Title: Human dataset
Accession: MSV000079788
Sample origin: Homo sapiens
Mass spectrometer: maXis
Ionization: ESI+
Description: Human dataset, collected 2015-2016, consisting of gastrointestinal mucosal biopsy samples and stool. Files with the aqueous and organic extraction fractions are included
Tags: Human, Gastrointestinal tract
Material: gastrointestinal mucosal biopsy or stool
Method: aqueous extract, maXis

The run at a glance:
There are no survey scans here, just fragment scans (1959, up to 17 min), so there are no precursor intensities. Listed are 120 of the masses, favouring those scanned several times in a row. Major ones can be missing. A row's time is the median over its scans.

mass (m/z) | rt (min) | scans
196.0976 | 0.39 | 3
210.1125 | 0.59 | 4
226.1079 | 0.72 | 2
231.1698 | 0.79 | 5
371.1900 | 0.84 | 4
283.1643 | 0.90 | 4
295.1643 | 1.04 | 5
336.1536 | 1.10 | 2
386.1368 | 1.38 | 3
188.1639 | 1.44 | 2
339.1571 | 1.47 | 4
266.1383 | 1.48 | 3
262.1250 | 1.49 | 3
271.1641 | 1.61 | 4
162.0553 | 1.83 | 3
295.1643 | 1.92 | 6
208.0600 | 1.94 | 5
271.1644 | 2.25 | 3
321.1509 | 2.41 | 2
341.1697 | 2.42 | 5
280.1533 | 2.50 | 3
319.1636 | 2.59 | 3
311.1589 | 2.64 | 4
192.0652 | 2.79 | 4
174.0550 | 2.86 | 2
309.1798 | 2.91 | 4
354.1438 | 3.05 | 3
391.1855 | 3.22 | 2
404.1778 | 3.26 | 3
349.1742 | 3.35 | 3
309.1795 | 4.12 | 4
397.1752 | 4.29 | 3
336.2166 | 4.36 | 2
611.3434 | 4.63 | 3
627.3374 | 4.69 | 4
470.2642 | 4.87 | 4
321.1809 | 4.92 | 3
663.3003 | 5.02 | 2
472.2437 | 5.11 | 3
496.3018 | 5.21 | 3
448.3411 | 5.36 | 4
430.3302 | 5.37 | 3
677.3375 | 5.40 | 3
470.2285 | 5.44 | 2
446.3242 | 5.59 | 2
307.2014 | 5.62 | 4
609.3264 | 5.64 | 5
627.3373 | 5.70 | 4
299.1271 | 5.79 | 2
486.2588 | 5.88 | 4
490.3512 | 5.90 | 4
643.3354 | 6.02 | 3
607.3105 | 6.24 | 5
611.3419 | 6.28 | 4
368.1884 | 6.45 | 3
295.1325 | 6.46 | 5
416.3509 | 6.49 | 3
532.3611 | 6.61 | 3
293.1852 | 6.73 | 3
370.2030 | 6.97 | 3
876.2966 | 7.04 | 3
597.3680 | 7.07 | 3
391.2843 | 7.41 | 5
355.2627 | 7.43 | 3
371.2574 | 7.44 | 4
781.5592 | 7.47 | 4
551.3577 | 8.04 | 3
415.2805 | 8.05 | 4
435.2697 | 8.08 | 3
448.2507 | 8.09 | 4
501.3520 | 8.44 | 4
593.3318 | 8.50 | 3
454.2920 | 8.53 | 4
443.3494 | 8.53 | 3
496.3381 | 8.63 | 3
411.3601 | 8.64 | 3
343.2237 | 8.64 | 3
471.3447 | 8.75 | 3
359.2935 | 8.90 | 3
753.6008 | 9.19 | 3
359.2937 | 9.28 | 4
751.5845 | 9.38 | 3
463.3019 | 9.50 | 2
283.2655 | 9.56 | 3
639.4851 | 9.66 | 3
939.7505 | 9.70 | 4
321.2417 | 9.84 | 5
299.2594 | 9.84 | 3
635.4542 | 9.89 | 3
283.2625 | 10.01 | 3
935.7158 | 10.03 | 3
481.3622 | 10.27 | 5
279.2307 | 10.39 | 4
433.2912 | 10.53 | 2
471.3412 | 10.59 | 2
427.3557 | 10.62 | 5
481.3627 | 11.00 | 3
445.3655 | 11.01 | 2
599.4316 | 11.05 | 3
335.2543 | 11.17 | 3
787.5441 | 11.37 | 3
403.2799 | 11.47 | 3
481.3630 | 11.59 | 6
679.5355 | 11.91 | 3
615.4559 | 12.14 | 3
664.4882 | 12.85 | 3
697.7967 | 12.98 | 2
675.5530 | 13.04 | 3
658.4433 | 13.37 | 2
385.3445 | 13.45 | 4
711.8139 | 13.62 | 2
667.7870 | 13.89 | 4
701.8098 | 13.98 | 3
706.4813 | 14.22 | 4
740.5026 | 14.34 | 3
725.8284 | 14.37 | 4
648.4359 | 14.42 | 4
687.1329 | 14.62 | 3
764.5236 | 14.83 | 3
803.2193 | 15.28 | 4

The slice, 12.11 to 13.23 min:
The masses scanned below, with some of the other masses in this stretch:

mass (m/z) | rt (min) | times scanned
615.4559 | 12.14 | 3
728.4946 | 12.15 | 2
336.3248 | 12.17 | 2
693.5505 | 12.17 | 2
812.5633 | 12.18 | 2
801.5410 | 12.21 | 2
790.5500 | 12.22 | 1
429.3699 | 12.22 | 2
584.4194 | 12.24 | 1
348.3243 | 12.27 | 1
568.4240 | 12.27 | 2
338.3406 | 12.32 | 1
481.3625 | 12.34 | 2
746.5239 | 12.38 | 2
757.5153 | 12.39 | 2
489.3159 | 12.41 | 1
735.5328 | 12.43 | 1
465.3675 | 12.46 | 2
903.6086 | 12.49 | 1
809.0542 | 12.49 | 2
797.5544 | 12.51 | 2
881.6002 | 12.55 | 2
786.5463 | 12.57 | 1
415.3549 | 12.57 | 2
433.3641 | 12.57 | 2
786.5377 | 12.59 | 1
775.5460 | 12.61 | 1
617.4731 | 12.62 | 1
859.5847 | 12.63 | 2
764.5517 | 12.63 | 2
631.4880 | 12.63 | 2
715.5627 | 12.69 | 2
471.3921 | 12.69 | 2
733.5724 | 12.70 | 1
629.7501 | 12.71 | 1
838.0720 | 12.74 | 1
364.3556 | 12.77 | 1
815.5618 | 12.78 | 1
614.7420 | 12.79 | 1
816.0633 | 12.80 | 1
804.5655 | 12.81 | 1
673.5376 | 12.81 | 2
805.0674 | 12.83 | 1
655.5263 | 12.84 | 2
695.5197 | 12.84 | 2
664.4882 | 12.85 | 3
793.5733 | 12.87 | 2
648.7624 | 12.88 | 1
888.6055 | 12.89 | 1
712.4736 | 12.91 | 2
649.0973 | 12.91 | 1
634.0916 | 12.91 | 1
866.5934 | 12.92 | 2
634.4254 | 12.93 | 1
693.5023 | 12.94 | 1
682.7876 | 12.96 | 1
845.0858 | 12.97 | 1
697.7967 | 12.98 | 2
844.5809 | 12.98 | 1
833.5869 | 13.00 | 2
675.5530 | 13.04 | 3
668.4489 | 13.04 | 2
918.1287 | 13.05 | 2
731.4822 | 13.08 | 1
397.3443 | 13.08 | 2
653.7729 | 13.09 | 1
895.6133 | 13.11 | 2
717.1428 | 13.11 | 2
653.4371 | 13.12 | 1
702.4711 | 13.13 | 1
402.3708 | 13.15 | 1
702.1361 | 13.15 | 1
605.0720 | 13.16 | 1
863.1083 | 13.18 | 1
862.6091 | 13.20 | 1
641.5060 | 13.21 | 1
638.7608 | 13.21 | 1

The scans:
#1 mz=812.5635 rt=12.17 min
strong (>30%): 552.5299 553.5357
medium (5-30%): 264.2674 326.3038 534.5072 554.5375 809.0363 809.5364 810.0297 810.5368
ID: Best ion formula, uncertain: C41H83NO12P+.

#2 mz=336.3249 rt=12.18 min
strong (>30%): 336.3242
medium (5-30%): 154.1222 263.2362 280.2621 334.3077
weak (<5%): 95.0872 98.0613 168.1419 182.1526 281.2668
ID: Best ion formula, uncertain: C22H42NO+.

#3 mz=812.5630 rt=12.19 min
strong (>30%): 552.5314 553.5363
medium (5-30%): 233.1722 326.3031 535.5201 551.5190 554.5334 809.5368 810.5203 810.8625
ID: C41H83NO12P+; most likely C41H82NO12P as [M+H]+. No structure assigned.
Annotated peaks: 552.5314 C35H70NO3+; 551.5190 C39H67O+; 535.5201 C39H67+; 326.3031 C20H40NO2+

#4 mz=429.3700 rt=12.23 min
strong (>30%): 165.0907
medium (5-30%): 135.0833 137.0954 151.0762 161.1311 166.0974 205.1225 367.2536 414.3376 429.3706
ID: The ion is C29H49O2+.
Annotated peaks: 429.3706 C29H49O2+ precursor; 205.1225 C13H17O2+; 165.0907 C10H13O2+; 137.0954 C9H13O+

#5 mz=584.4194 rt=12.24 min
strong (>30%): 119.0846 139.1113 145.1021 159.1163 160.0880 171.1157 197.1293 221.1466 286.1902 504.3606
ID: Low-mass fragments fit 159.1163 C12H15+, 119.0846 C9H11+. Formula: undetermined. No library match.

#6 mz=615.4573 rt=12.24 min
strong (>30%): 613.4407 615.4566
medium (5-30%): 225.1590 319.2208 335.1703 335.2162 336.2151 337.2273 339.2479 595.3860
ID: Ranked ion formulas (unconfirmed): C33H63N2O8+ 0.09. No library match.

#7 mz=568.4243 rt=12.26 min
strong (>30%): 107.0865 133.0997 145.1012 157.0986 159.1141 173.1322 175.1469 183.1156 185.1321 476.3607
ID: Low-mass fragments fit 173.1322 C13H17+, 145.1012 C11H13+. Formula: undetermined. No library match.

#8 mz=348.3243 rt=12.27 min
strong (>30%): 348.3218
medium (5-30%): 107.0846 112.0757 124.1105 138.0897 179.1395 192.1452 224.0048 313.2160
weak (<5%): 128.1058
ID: Low-mass fragments fit 112.0757 C6H10NO+, 107.0846 C8H11+. Formula: undetermined. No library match.

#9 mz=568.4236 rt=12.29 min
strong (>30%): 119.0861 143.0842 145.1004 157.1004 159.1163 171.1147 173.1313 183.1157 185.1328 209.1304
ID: Low-mass fragments fit 159.1163 C12H15+, 157.1004 C12H13+, 145.1004 C11H13+, 119.0861 C9H11+. Formula: undetermined. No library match.

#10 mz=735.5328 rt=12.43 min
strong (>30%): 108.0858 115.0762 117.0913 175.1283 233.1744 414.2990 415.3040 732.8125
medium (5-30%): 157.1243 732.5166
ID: Low-mass fragments fit 117.0913 C6H13O2+. Formula: undetermined. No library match.

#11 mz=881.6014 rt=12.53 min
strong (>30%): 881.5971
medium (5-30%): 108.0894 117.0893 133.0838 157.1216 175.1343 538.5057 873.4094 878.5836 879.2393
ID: Best ion formula, uncertain: C48H86N2O10P+. This ion alone may not settle the call.

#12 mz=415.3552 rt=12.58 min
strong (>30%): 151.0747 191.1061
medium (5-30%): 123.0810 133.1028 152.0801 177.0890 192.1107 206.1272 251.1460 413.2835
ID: Best ion formula, uncertain: C28H47O2+. Likely class: Prenol lipids.
Annotated peaks: 191.1061 C12H15O2+; 151.0747 C9H11O2+; 123.0810 C8H11O+
Possible structures for C28H46O2 [M+H]+ (probability): CC(C)=CCCC(C)CCCC(C)CCCC1(C)CCc2cc(O)c(C)c(C)c2O1 (0.14); CC(=CCCC1(C)CCc2cc(O)c(C)c(C)c2O1)CCCC(C)CCCC(C)C (0.13); CC(=CCCC(C)CCCC1(C)CCc2cc(O)c(C)c(C)c2O1)CCCC(C)C (0.08); CC(=CCCC(C)CCCC1(C)CCc2c(C)c(O)cc(C)c2O1)CCCC(C)C (0.07); CC(C)=CCCC(C)CCCC(C)CCCC1(C)CCc2c(C)c(O)cc(C)c2O1 (0.07); none of these (0.51)

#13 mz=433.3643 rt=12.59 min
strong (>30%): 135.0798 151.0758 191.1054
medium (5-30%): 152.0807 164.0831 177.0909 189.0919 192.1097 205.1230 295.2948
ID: Best ion formula, uncertain: C28H49O3+.
Annotated peaks: 205.1230 C13H17O2+; 191.1054 C12H15O2+; 189.0919 C12H13O2+; 177.0909 C11H13O2+; 164.0831 C10H12O2+•; 151.0758 C9H11O2+; 135.0798 C9H11O+
Possible structures for C28H48O3 [M+H]+ (probability): 13'-Hydroxy-gamma-tocopherol, Cc1c(O)cc2c(c1C)OC(C)(CCCC(C)CCCC(C)CCCC(C)CO)CC2 (0.10); Cc1c(O)cc2c(c1C)OC(C)(CCCC(C)CCCC(C)CCCC(C)C)C(O)C2 (in silico) (0.03); Cc1cc(O)c(C)c2c1OC(C)(CCCC(C)CCCC(C)CCCC(C)CO)CC2 (in silico) (0.03); none of these (0.84)

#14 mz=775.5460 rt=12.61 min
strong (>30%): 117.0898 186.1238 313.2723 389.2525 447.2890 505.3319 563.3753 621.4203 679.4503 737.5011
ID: Best ion formula, uncertain: C42H80O10P+. This scan alone may not settle the call.

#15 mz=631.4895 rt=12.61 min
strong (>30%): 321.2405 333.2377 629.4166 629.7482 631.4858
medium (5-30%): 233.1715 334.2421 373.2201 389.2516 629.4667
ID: Best ion formula, uncertain: C37H68NaO6+. This scan alone may not settle the call.

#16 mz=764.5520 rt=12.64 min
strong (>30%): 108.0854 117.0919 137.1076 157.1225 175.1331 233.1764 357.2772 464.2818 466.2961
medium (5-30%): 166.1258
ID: Low-mass fragments fit 157.1225 C9H17O2+, 137.1076 C8H13N2+. Formula: undetermined. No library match.

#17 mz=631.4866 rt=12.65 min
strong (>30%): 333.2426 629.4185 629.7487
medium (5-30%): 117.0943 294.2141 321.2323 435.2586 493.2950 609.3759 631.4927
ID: Best ion formula, uncertain: C37H68NaO6+. This scan alone may not settle the call. Some main peaks are unassigned, so the spectrum may be mixed.

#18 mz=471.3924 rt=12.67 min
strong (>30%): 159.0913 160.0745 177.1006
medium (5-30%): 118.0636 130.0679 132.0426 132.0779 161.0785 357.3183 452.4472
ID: [M+H]+ of C30H50N2O2; a weak lead is N-arachinoyl-5-hydroxytryptamide, CCCCCCCCCCCCCCCCCCCC(=O)NCCc1c[nH]c2ccc(O)cc12 or something close to it. Likely class: Indoles and derivatives.
Annotated peaks: 160.0745 C10H10NO+; 159.0913 C10H11N2+

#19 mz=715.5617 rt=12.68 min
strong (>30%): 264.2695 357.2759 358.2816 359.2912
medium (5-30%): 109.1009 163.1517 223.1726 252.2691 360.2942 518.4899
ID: Low-mass fragments fit 109.1009 C8H13+. Formula: undetermined. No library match.

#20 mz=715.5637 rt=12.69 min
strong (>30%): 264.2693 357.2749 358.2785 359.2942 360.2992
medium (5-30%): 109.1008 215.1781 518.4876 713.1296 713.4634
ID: Best ion formula, uncertain: C48H75O4+. This ion alone may not settle the call. Some main peaks are unassigned, so the spectrum may be mixed.

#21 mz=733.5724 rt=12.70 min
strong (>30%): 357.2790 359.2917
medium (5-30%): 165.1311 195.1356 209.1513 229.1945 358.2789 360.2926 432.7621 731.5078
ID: Best ion formula, uncertain: C48H77O5+. This scan alone may not settle the call.

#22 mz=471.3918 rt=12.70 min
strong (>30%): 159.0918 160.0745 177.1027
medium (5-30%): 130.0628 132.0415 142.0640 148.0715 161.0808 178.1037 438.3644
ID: The ion is C30H51N2O2+. This scan alone may not settle the call.

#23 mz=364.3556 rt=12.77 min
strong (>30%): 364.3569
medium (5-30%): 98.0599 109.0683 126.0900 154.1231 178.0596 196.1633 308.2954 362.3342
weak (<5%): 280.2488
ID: Best ion formula, uncertain: C24H46NO+.

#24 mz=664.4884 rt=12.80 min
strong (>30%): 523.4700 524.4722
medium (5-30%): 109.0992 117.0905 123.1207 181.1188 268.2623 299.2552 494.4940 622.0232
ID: Level 3: PE 30:0 | C35H70NO8P | [M+H]+.
Annotated peaks: 523.4700 C33H63O4+; 494.4940 C32H64NO2+; 268.2623 C17H34NO+; 117.0905 C6H13O2+

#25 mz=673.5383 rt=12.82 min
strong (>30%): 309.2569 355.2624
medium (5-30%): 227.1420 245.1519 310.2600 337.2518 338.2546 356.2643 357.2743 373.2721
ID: C42H73O6+; most likely C42H72O6 as [M+H]+. No structure assigned. Likely class: Steroids and steroid derivatives.
Annotated peaks: 373.2721 C24H37O3+; 355.2624 C24H35O2+; 337.2518 C24H33O+; 309.2569 C23H33+; 245.1519 C16H21O2+; 227.1420 C16H19O+
Possible structures for C42H72O6 [M+H]+ (probability): CCCCCCC(O)CCCCCCCCCCC(=O)OC1CCC2(C)C(CCC3C2CC(=O)C2(C)C(C(C)CCC(=O)O)CCC32)C1 (in silico) (0.09); CCCCCCCCC=CCCCCCCCC(=O)OC1CCC2(C)C(C1)CC(O)C1C2CC(O)C2(C)C(C(C)CCC(=O)O)CCC12 (0.07); none of these (0.84)

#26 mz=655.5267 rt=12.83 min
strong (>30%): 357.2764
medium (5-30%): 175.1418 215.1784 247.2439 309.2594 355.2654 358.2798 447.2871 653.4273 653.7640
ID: [M+H]+ of C42H70O5; a weak lead is CCCCCC=CCC=CCCCCCCCC(=O)OC1CCC2(C)C(CCC3C2CC(O)C2(C)C(C(C)CCC(=O)O)CCC32)C1 or something close to it. This scan alone may not settle the call.
Annotated peaks: 357.2764 C24H37O2+; 215.1784 C16H23+
Possible structures for C42H70O5 [M+H]+ (probability): CCCCCC=CCC=CCCCCCCCC(=O)OC1CCC2(C)C(CCC3C2CC(O)C2(C)C(C(C)CCC(=O)O)CCC32)C1 (0.35); none of these (0.65)

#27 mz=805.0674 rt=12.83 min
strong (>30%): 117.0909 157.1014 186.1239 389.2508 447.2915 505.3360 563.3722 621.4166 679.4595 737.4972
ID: Low-mass fragments fit 157.1014 C12H13+. Formula: undetermined. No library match.

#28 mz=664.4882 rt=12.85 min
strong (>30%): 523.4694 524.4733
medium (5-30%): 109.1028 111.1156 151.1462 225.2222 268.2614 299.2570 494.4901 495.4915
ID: PE 30:0, C35H70NO8P, [M+H]+; phosphatidylethanolamine by its class-specific fragments.
Annotated peaks: 523.4694 C33H63O4+; 494.4901 C32H64NO2+; 299.2570 C18H35O3+; 225.2222 C15H29O+

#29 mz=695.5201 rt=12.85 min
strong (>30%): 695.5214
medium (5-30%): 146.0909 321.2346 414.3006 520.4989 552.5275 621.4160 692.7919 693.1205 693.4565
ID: Appears at about the same time as scan 25, and the two masses fit one molecule, C42H72O6, as [M+H]+ there and [M+Na]+ here. So this ion is probably C42H72NaO6+.

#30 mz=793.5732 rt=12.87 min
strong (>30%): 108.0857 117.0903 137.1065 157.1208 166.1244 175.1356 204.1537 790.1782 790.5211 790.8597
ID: Best ion formula, uncertain: C46H82O8P+. This ion alone may not settle the call. Some main peaks are unassigned, so the spectrum may be mixed.

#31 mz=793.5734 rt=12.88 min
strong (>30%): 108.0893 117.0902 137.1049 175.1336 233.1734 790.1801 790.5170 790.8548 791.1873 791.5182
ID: Best ion formula, uncertain: C46H82O8P+. This ion alone may not settle the call. Some main peaks are unassigned, so the spectrum may be mixed.

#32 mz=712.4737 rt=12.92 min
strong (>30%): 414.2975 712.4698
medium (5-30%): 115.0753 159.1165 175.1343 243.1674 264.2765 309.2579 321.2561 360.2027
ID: Low-mass fragments fit 159.1165 C12H15+, 115.0753 C6H11O2+. Formula: undetermined. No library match.

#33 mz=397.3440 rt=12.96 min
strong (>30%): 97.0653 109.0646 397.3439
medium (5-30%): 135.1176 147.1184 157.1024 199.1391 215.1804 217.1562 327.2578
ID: Best ion formula, uncertain: C28H45O+.

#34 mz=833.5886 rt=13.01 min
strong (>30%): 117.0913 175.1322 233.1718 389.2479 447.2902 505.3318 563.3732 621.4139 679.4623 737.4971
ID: Low-mass fragments fit 117.0913 C6H13O2+. Formula: undetermined. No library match.

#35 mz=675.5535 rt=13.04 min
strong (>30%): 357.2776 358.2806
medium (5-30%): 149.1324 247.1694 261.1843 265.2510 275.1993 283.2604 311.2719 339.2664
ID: The ion is C42H75O6+. Likely class: Steroids and steroid derivatives.
Annotated peaks: 357.2776 C24H37O2+; 339.2664 C24H35O+; 311.2719 C23H35+; 275.1993 C18H27O2+; 265.2510 C18H33O+; 261.1843 C17H25O2+; 247.1694 C16H23O2+; 149.1324 C11H17+

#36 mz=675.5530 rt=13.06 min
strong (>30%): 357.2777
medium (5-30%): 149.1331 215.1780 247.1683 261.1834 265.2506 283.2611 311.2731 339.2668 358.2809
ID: C42H75O6+; most likely C42H74O6 as [M+H]+. No structure assigned.
Annotated peaks: 357.2777 C24H37O2+; 339.2668 C24H35O+; 311.2731 C23H35+; 261.1834 C17H25O2+; 247.1683 C16H23O2+; 215.1780 C16H23+; 149.1331 C11H17+
Possible structures for C42H74O6 [M+H]+ (probability): CCCCCCC(O)CCCCCCCCCCC(=O)OC1CCC2(C)C(CCC3C2CC(O)C2(C)C(C(C)CCC(=O)O)CCC32)C1 (in silico) (0.08); CCCCCCC(O)CCCCCCCCCCC(=O)OC1CCC2(C)C(C1)CC(O)C1C2CCC2(C)C(C(C)CCC(=O)O)CCC12 (in silico) (0.06); none of these (0.86)

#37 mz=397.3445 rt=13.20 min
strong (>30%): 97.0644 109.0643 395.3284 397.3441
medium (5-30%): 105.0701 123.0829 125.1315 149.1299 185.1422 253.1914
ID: Best ion formula, uncertain: C28H45O+. Some main peaks are unassigned, so the spectrum may be mixed.

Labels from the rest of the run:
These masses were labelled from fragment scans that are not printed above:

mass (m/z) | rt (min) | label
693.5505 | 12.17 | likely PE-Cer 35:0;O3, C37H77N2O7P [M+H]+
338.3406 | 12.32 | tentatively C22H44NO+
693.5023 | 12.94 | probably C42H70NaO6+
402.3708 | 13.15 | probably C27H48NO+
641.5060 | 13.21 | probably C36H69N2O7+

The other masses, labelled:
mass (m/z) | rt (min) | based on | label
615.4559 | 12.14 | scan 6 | unknown
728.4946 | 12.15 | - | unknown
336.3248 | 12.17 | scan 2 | tentatively C22H42NO+
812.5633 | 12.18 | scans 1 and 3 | probably C41H82NO12P [M+H]+
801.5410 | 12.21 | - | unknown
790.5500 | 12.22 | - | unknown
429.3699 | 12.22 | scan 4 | C29H49O2+
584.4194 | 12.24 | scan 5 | unknown
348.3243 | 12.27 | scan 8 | unknown
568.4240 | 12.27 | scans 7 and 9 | unknown
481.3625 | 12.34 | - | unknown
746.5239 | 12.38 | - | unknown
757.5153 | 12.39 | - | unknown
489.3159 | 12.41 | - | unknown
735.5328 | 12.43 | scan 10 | unknown
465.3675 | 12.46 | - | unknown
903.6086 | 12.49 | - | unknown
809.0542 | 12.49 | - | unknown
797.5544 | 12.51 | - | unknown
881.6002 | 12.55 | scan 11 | tentatively C48H86N2O10P+
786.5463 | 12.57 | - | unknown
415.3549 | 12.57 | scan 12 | tentatively C28H47O2+
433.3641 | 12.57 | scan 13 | tentatively C28H49O3+
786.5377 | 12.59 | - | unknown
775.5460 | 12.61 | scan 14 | tentatively C42H80O10P+
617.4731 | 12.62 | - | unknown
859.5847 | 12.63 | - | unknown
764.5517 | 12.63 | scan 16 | unknown
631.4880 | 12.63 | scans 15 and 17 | tentatively C37H68NaO6+
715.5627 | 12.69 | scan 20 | tentatively C48H75O4+ (the spectrum may be mixed)
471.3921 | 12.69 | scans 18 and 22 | tentatively N-arachinoyl-5-hydroxytryptamide or an isomer, C30H50N2O2 [M+H]+
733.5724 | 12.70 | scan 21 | tentatively C48H77O5+
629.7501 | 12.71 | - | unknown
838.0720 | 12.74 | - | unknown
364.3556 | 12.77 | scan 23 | tentatively C24H46NO+
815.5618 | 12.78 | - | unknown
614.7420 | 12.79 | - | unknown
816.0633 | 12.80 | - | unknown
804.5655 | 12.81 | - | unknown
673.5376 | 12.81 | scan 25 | probably C42H72O6 [M+H]+
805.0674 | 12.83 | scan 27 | unknown
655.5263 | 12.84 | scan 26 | tentatively CCCCCC=CCC=CCCCCCCCC(=O)OC1CCC2(C)C(CCC3C2CC(O)C2(C)C(C(C)CCC(=O)O)CCC32)C1 or an isomer, C42H70O5 [M+H]+
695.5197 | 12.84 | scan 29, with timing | probably [M+Na]+ of the molecule that gives 673.5376 (C42H72O6)
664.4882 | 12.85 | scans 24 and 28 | PE 30:0, C35H70NO8P [M+H]+
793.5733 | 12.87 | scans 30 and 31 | tentatively C46H82O8P+ (the spectrum may be mixed)
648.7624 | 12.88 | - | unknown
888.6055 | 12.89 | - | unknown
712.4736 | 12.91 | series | probably a PEG-type polymer or detergent, one of a series 44.026 Da apart in neutral mass
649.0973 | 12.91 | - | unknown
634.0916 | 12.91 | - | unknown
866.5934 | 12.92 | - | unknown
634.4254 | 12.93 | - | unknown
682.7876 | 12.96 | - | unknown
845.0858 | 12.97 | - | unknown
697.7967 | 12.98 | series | probably a PEG-type polymer or detergent, one of a series 44.026 Da apart in neutral mass
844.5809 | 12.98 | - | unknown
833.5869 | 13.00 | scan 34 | unknown
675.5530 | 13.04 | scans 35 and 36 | probably C42H74O6 [M+H]+
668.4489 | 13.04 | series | probably a PEG-type polymer or detergent, one of a series 44.026 Da apart in neutral mass
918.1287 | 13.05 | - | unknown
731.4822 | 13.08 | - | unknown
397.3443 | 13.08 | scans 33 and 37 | tentatively C28H45O+
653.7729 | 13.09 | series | probably a PEG-type polymer or detergent, one of a series 44.026 Da apart in neutral mass
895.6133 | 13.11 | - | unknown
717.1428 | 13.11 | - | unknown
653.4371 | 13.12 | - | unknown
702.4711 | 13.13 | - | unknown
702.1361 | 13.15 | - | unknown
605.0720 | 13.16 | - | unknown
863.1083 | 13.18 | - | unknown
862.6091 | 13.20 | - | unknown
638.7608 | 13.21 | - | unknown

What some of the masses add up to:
- At 12.81 min, 2 masses probably come from one molecule, C42H72O6: 673.5376 [M+H]+ and 695.5197 [M+Na]+.